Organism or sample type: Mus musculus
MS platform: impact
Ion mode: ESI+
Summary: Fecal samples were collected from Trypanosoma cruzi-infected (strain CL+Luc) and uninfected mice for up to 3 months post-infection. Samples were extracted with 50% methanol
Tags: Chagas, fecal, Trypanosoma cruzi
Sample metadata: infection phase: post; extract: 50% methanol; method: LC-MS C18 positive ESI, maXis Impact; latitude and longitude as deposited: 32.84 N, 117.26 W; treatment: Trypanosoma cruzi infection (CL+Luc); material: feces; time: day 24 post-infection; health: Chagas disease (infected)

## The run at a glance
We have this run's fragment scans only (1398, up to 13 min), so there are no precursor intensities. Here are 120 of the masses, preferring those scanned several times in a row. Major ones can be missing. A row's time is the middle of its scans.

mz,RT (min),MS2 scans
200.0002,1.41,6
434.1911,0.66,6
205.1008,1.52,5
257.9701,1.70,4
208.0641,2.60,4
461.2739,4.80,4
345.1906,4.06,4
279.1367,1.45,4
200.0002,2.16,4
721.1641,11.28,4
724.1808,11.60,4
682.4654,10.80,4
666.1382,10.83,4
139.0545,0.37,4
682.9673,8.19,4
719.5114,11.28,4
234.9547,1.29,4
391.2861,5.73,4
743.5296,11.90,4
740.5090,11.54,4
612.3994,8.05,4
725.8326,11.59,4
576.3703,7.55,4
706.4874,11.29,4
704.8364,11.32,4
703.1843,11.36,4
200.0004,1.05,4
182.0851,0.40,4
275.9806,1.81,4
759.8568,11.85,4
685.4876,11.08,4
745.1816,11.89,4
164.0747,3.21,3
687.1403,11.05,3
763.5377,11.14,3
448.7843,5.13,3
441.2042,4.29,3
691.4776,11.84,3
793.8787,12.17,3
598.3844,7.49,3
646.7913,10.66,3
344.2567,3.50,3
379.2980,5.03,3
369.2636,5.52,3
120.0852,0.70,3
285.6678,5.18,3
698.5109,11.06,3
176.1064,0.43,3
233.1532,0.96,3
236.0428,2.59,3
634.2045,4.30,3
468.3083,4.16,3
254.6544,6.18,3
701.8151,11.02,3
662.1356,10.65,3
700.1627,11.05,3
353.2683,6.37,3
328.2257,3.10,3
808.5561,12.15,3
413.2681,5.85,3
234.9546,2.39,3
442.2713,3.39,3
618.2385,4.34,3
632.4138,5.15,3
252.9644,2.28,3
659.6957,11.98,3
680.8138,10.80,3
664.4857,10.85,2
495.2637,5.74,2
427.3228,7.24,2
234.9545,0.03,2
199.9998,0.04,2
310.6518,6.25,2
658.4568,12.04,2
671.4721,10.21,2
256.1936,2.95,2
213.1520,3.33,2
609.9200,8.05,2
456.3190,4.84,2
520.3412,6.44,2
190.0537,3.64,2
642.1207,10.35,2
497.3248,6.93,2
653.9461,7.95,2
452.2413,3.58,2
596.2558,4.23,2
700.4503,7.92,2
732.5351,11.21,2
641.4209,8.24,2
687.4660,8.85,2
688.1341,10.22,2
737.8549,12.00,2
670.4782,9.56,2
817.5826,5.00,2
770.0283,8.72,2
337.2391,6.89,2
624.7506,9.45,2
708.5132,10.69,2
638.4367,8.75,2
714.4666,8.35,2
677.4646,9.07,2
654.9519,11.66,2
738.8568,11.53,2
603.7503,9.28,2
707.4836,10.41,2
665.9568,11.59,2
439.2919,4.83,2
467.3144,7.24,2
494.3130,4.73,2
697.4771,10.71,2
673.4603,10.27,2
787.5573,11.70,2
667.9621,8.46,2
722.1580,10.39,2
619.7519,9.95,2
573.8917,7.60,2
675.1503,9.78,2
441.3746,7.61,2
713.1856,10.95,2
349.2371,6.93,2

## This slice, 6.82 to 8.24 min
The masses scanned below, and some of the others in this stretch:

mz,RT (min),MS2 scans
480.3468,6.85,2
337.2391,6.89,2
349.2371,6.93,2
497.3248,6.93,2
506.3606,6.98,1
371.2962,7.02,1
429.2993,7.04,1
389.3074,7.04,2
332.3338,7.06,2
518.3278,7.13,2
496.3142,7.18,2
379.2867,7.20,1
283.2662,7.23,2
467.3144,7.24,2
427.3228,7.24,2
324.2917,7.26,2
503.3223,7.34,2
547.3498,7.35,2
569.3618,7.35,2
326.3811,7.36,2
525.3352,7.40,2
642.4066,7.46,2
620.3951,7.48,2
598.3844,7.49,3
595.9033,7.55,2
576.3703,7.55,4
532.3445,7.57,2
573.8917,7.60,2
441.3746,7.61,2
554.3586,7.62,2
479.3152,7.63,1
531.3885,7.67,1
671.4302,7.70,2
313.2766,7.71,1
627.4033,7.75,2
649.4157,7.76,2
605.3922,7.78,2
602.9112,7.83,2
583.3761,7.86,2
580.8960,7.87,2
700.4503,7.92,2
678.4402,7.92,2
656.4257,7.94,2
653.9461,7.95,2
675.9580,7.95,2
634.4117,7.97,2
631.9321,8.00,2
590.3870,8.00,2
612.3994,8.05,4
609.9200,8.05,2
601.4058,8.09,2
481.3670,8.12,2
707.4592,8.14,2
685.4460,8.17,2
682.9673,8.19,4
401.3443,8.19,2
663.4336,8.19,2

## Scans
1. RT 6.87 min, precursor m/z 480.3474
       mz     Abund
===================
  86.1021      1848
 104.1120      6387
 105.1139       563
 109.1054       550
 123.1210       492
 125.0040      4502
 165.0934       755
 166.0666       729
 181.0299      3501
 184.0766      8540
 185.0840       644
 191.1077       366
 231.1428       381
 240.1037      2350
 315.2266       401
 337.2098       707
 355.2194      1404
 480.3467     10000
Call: Ion C24H51NO6P+, likely [M+H]+ of C24H50NO6P; structure open.

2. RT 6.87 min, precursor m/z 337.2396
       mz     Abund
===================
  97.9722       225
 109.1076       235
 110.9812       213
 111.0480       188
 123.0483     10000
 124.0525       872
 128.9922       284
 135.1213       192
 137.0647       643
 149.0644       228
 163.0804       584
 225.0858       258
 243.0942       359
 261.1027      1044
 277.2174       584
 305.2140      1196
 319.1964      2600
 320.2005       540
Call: Ion formula probably C20H33O4+. Some main peaks are unassigned, so the spectrum may be mixed.

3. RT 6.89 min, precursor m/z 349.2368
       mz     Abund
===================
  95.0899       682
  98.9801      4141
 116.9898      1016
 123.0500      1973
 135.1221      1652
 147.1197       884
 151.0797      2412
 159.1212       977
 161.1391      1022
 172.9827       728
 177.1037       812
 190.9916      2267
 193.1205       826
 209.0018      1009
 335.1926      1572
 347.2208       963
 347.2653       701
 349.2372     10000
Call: Ion formula probably C21H33O4+. This scan alone may not settle the call. Some main peaks are unassigned, so the spectrum may be mixed.

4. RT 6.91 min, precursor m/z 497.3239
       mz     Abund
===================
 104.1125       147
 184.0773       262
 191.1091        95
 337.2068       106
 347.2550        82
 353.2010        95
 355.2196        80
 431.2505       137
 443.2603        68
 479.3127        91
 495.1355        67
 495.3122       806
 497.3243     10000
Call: Ion formula probably C29H46NaO5+. This scan alone may not settle the call.

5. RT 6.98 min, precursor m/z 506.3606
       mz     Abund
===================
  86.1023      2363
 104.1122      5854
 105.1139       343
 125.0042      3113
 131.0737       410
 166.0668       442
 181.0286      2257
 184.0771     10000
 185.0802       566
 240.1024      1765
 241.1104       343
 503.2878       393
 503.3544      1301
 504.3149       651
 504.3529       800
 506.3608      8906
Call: [M+H]+ of LPC O-18:2, C26H52NO6P.

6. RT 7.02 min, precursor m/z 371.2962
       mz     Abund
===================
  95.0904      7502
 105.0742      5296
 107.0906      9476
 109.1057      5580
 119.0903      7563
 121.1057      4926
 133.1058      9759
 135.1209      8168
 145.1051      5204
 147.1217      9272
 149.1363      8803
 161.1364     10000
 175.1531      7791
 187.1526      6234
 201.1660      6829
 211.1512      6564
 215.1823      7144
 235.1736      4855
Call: Ion formula probably C25H39O2+. This scan alone may not settle the call. Some main peaks are unassigned, so the spectrum may be mixed.

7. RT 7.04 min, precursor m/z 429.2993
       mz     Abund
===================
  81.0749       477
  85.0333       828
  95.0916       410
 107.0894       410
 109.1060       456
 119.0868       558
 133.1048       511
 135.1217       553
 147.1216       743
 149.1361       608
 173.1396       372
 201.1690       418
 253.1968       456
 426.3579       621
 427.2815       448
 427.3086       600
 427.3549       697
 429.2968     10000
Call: Ion formula probably C25H42NaO4+. This scan alone may not settle the call.

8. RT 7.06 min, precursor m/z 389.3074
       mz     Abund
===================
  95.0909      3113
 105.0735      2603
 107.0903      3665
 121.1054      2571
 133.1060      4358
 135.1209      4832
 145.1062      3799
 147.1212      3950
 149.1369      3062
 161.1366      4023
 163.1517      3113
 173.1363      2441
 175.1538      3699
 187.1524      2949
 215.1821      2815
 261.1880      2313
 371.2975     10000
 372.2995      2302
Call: Likely Methyl Deoxycholate, COC(=O)CCC(C)C1CCC2C3CCC4CC(O)CCC4(C)C3CC(O)C12C or a close isomer (C25H42O4, [M+H-H2O]+). Some main peaks are unassigned, so the spectrum may be mixed.

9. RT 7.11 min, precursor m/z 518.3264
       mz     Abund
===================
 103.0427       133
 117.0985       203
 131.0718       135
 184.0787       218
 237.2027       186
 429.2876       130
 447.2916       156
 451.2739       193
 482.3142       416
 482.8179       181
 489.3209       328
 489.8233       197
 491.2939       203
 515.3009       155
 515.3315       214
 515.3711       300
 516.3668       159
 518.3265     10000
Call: Ion formula probably C26H49NO7P+. This scan alone may not settle the call.

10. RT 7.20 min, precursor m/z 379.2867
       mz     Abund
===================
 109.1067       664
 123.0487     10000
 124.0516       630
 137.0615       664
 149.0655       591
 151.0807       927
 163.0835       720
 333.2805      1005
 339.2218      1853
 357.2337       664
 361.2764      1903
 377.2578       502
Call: Ion formula probably C23H39O4+. This scan alone may not settle the call. Some main peaks are unassigned, so the spectrum may be mixed.

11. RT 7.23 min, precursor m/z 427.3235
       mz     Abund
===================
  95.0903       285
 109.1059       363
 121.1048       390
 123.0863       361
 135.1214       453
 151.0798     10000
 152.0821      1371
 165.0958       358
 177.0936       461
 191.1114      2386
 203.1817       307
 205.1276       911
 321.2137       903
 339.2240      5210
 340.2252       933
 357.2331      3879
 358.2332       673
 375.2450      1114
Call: Ion C28H43O3+, likely [M+H]+ of C28H42O3; structure open. Some main peaks are unassigned, so the spectrum may be mixed.

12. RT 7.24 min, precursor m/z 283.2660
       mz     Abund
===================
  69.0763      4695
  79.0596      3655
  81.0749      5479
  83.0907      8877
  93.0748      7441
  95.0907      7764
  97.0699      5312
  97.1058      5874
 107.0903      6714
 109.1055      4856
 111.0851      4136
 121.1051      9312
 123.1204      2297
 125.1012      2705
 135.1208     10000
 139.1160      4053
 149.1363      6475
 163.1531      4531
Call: Ion formula probably C18H35O2+. This scan alone may not settle the call. Some main peaks are unassigned, so the spectrum may be mixed.

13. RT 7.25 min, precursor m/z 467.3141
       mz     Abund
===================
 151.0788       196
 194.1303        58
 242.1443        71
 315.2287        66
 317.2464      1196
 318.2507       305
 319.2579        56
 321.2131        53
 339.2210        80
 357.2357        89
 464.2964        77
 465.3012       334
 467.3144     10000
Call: Ion formula probably C28H44NaO4+. This scan alone may not settle the call. Confidence 0.78.
Peak assignments:
- 467.3144 precursor
- 317.2464 C19H34NaO2+
- 315.2287 C19H32NaO2+

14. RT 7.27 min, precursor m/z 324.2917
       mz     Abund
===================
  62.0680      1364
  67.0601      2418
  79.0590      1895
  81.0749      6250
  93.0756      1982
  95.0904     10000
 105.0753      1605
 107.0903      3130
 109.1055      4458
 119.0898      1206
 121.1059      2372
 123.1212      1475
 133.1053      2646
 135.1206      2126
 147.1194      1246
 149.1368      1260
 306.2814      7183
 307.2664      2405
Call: Ion formula probably C20H38NO2+. This scan alone may not settle the call. Some main peaks are unassigned, so the spectrum may be mixed.

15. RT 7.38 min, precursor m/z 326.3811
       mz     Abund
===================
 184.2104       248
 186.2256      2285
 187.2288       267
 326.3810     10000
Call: Ion formula probably C22H48N+. This scan alone may not settle the call.

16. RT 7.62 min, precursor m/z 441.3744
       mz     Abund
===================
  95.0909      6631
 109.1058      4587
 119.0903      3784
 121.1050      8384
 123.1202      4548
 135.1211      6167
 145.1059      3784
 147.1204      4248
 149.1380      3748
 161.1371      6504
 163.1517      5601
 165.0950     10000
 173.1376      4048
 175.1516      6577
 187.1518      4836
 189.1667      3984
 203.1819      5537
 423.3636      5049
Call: The ion is C30H49O2+. This scan alone may not settle the call. Some main peaks are unassigned, so the spectrum may be mixed.

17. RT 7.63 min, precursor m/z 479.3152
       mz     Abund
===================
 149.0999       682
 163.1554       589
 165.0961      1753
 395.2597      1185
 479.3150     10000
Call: Ion formula probably C29H44NaO4+. This scan alone may not settle the call.

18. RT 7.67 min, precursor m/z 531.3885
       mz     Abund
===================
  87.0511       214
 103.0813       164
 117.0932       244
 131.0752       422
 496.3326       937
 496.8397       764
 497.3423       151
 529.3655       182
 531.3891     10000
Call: Ion formula probably C27H56NaO8+. This ion alone may not settle the call.

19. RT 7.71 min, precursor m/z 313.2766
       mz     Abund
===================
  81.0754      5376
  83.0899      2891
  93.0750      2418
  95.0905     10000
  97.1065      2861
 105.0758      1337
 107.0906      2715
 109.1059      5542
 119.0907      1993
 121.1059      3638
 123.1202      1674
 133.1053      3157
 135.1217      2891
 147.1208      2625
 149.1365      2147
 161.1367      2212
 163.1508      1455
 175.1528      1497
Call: Ion formula probably C19H37O3+. This scan alone may not settle the call. Some main peaks are unassigned, so the spectrum may be mixed.

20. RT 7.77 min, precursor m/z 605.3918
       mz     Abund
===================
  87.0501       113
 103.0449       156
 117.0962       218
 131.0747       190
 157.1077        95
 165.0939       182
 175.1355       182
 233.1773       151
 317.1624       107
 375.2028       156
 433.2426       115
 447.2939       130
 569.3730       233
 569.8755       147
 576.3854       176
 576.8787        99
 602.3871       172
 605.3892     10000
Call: Mass differences fit 2 H2O to 569.3730. Formula: undetermined. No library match.

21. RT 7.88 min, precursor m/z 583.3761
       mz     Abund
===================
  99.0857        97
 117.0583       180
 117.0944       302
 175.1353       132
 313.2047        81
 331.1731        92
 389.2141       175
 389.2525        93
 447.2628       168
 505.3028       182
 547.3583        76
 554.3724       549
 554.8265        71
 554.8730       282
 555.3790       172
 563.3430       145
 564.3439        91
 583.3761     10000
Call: Mass differences fit CO to 555.3790, 2 H2O to 547.3583. Formula: undetermined. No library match.

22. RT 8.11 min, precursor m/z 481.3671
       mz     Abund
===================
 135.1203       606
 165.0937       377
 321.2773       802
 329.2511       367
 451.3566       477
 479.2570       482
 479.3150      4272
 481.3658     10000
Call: Ion formula probably C30H50NaO3+. This ion alone may not settle the call.

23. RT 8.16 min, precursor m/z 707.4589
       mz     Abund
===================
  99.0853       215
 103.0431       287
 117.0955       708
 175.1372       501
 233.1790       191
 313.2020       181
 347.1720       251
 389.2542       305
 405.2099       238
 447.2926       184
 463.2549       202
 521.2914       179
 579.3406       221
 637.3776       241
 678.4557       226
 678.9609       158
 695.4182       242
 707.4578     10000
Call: Ion formula probably C34H68NaO13+. This scan alone may not settle the call.

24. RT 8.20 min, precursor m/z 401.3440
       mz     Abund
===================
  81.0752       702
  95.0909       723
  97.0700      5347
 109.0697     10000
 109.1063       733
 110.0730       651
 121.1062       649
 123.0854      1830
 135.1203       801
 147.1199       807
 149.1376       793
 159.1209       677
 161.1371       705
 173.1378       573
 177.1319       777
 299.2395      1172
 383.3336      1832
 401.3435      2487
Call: Ion C27H45O2+, likely [M+H]+ of C27H44O2; structure open. Some main peaks are unassigned, so the spectrum may be mixed.

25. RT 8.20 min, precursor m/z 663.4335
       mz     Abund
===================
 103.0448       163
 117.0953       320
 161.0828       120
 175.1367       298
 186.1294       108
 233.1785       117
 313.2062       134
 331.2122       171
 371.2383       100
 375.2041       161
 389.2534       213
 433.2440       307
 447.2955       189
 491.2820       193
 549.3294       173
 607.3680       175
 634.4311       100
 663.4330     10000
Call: Mass differences fit C4H8 to 607.3680. Formula: undetermined. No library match.

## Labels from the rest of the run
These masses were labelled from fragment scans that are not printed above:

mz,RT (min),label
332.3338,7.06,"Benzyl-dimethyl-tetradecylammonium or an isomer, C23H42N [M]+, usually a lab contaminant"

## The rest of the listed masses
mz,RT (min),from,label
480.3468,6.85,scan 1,probably C24H50NO6P [M+H]+
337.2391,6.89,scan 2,tentatively C20H33O4+ (the spectrum may be mixed)
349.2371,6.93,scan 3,tentatively C21H33O4+ (the spectrum may be mixed)
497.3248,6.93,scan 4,tentatively C29H46NaO5+
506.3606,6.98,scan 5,"likely LPC O-18:2, C26H52NO6P [M+H]+"
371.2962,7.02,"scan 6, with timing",probably [M+H-2H2O]+ of the molecule that gives 389.3074 (likely Methyl Deoxycholate or an isomer)
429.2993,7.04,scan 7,tentatively C25H42NaO4+
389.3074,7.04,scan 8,"likely Methyl Deoxycholate or an isomer, C25H42O4 [M+H-H2O]+ (the spectrum may be mixed)"
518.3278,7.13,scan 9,tentatively C26H49NO7P+
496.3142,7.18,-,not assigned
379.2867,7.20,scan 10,tentatively C23H39O4+ (the spectrum may be mixed)
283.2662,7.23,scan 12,tentatively C18H35O2+ (the spectrum may be mixed)
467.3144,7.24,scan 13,tentatively C28H44NaO4+
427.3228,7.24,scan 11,probably C28H42O3 [M+H]+ (the spectrum may be mixed)
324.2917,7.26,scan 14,tentatively C20H38NO2+ (the spectrum may be mixed)
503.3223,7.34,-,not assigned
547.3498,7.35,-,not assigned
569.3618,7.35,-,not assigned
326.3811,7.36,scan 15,tentatively C22H48N+
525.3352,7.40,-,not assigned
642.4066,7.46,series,"probably a PEG-type polymer or detergent, one of a series 44.026 Da apart in neutral mass"
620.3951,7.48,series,"probably a PEG-type polymer or detergent, one of a series 44.026 Da apart in neutral mass"
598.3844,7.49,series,"probably a PEG-type polymer or detergent, one of a series 44.026 Da apart in neutral mass"
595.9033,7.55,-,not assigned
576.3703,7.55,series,"probably a PEG-type polymer or detergent, one of a series 44.026 Da apart in neutral mass"
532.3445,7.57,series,"probably a PEG-type polymer or detergent, one of a series 44.026 Da apart in neutral mass"
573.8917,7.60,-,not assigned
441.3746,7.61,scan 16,probably C30H49O2+ (the spectrum may be mixed)
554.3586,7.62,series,"probably a PEG-type polymer or detergent, one of a series 44.026 Da apart in neutral mass"
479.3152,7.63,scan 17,tentatively C29H44NaO4+
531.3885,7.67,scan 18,tentatively C27H56NaO8+
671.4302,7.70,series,"probably a PEG-type polymer or detergent, one of a series 44.026 Da apart in neutral mass"
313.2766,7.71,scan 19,tentatively C19H37O3+ (the spectrum may be mixed)
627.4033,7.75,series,"probably a PEG-type polymer or detergent, one of a series 44.026 Da apart in neutral mass"
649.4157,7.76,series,"probably a PEG-type polymer or detergent, one of a series 44.026 Da apart in neutral mass"
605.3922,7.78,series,"probably a PEG-type polymer or detergent, one of a series 44.026 Da apart in neutral mass"
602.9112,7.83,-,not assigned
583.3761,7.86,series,"probably a PEG-type polymer or detergent, one of a series 44.026 Da apart in neutral mass"
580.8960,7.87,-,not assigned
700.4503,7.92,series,"probably a PEG-type polymer or detergent, one of a series 44.026 Da apart in neutral mass"
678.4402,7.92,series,"probably a PEG-type polymer or detergent, one of a series 44.026 Da apart in neutral mass"
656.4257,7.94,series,"probably a PEG-type polymer or detergent, one of a series 44.026 Da apart in neutral mass"
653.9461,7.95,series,"probably a PEG-type polymer or detergent, one of a series 44.026 Da apart in neutral mass"
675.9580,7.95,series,"probably a PEG-type polymer or detergent, one of a series 44.026 Da apart in neutral mass"
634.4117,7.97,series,"probably a PEG-type polymer or detergent, one of a series 44.026 Da apart in neutral mass"
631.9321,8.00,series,"probably a PEG-type polymer or detergent, one of a series 44.026 Da apart in neutral mass"
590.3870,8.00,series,"probably a PEG-type polymer or detergent, one of a series 44.026 Da apart in neutral mass"
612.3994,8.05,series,"probably a PEG-type polymer or detergent, one of a series 44.026 Da apart in neutral mass"
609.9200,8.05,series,"probably a PEG-type polymer or detergent, one of a series 44.026 Da apart in neutral mass"
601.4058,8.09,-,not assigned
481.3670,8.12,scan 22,tentatively C30H50NaO3+
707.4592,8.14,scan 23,"tentatively C34H68NaO13+, in a PEG-type series, so probably a contaminant"
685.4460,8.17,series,"probably a PEG-type polymer or detergent, one of a series 44.026 Da apart in neutral mass"
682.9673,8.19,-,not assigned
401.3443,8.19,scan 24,probably C27H44O2 [M+H]+ (the spectrum may be mixed)
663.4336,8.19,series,"probably a PEG-type polymer or detergent, one of a series 44.026 Da apart in neutral mass"

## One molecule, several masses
- At 7.04 min, 2 masses probably come from one molecule, likely Methyl Deoxycholate or an isomer (C25H42O4): 389.3074 [M+H-H2O]+ and 371.2962 [M+H-2H2O]+.